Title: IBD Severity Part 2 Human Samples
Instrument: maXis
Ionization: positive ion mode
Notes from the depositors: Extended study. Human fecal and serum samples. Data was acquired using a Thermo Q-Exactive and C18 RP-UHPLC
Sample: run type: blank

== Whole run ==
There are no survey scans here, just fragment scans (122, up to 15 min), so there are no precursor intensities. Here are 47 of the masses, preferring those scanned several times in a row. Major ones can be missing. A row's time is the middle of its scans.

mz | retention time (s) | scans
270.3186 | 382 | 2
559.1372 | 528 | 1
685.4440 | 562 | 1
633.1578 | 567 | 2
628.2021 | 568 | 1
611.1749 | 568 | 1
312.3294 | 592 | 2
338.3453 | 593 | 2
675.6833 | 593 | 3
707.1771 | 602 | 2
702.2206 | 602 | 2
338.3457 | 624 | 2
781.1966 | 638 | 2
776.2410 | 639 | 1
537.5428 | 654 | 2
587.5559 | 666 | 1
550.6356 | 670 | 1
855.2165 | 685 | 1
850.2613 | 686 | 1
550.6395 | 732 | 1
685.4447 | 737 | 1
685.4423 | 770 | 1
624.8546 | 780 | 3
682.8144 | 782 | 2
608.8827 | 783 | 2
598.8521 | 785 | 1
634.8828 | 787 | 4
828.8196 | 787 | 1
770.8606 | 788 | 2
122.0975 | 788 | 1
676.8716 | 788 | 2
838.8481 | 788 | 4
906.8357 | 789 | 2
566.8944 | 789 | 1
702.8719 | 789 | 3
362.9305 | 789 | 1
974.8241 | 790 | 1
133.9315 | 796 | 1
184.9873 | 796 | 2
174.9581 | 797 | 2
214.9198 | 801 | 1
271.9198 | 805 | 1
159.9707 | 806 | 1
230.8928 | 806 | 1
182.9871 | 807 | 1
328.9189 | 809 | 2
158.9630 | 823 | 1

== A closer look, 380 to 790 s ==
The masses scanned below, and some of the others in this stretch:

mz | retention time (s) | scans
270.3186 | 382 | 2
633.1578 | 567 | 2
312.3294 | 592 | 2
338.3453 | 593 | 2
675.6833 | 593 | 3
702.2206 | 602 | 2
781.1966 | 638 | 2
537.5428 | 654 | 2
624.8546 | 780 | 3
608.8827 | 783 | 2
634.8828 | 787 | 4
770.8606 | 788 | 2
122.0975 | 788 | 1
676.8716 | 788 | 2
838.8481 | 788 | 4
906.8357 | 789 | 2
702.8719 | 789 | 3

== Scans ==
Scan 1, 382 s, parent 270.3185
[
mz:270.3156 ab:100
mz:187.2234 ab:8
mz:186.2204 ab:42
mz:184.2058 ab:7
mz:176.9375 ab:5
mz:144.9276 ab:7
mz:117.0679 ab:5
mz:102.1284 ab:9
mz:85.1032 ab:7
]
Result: Composition C18H40N+; not identified further. (p = 1.00).
Assigned peaks: 102.1284 C6H16N+; 184.2058 C12H26N+; 186.2204 C12H28N+; 270.3156 C18H40N+ precursor

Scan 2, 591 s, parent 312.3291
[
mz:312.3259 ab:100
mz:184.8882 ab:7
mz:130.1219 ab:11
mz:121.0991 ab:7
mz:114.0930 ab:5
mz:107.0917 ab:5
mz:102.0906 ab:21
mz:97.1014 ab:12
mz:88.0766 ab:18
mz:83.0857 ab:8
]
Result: C20H42NO+; most likely C20H41NO as [M+H]+. No structure assigned. (p = 0.93).
Candidates for C20H41NO [M+H]+, with the chance of each: Icosanamide, CCCCCCCCCCCCCCCCCCCC(N)=O (21%); 3,7,11,15-tetramethylhexadecanamide, CC(C)CCCC(C)CCCC(C)CCCC(C)CC(N)=O (5%); something else (74%)
Assigned peaks: 83.0857 C6H11+; 88.0766 C4H10NO+; 97.1014 C7H13+; 102.0906 C5H12NO+; 121.0991 C9H13+; 130.1219 C7H16NO+; 312.3259 C20H42NO+ precursor

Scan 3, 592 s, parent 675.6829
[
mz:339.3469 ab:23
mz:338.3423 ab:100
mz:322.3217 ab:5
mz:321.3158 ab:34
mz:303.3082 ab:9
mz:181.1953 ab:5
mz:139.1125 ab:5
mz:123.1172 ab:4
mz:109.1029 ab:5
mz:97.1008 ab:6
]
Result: Composition C44H87N2O2+; not identified further. (p = 0.99). Likely class: Fatty Acyls.
Assigned peaks: 97.1008 C7H13+; 123.1172 C9H15+; 139.1125 C9H15O+; 181.1953 C13H25+; 321.3158 C22H41O+; 338.3423 C22H44NO+

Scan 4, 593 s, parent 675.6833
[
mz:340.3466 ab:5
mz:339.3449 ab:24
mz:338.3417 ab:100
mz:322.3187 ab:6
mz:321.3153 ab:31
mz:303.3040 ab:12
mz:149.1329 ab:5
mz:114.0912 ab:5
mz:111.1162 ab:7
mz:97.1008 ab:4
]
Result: Composition C44H87N2O2+; not identified further. (p = 0.99). Likely class: Fatty Acyls.
Assigned peaks: 97.1008 C7H13+; 111.1162 C8H15+; 114.0912 C6H12NO+; 149.1329 C11H17+; 303.3040 C22H39+; 321.3153 C22H41O+; 338.3417 C22H44NO+

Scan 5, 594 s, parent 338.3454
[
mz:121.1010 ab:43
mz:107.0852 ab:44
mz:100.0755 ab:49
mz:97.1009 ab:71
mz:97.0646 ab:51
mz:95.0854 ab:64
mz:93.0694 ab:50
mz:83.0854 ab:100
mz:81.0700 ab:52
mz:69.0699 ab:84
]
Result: Probably FA 22:1 amide, C22H43NO, as [M+H]+. (p = 0.82).
Assigned peaks: 69.0699 C5H9+; 81.0700 C6H9+; 83.0854 C6H11+; 93.0694 C7H9+; 95.0854 C7H11+; 97.0646 C6H9O+; 97.1009 C7H13+; 100.0755 C5H10NO+; 107.0852 C8H11+; 121.1010 C9H13+

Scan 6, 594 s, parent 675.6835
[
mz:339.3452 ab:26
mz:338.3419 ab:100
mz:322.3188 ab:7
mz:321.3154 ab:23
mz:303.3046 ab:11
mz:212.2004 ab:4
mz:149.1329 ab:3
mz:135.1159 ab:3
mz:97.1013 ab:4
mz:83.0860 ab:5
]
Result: Appears at about the same time as scan 5, and together they fit one molecule, C22H43NO, as [M+H]+ there and [2M+H]+ here. The ion is then C44H87N2O2+.
Assigned peaks: 83.0860 C6H11+; 97.1013 C7H13+; 303.3046 C22H39+; 321.3154 C22H41O+; 338.3419 C22H44NO+

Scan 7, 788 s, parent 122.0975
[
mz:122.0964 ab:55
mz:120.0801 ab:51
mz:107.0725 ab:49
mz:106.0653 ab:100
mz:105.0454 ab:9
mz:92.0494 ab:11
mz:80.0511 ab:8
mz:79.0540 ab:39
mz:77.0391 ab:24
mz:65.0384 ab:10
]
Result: C8H12N+; most likely C8H11N as [M+H]+. No structure assigned. (p = 0.97).
Candidates for C8H11N [M+H]+, with the chance of each: 2,4,6-Trimethylpyridine, Cc1cc(C)nc(C)c1 (38%); 2,3,6-trimethylpyridine, Cc1ccc(C)c(C)n1 (4%); something else (58%)
Assigned peaks: 65.0384 C5H5+; 77.0391 C6H5+; 79.0540 C6H7+; 92.0494 C6H6N+; 106.0653 C7H8N+; 122.0964 C8H12N+ precursor

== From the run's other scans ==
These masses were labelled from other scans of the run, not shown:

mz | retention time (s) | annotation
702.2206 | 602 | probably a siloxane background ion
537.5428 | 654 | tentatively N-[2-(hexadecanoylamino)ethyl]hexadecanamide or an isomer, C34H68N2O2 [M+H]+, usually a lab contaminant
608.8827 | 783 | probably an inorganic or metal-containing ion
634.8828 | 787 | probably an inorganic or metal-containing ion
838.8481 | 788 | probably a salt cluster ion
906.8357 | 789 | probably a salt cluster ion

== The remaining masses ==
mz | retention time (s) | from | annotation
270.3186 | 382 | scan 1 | C18H40N+
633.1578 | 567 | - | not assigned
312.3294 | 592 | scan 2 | probably C20H41NO [M+H]+
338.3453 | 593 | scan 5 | likely FA 22:1 amide, C22H43NO [M+H]+, usually a lab contaminant
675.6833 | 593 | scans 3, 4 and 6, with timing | probably [2M+H]+ of the molecule that gives 338.3453 (likely FA 22:1 amide), usually a lab contaminant
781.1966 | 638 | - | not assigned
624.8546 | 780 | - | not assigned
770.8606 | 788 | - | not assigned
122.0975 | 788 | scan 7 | probably C8H11N [M+H]+
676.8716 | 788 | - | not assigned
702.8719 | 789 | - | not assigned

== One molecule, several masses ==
- At 593 s, 2 masses probably come from one molecule, likely FA 22:1 amide (C22H43NO), usually a lab contaminant: 338.3453 [M+H]+ and 675.6833 [2M+H]+.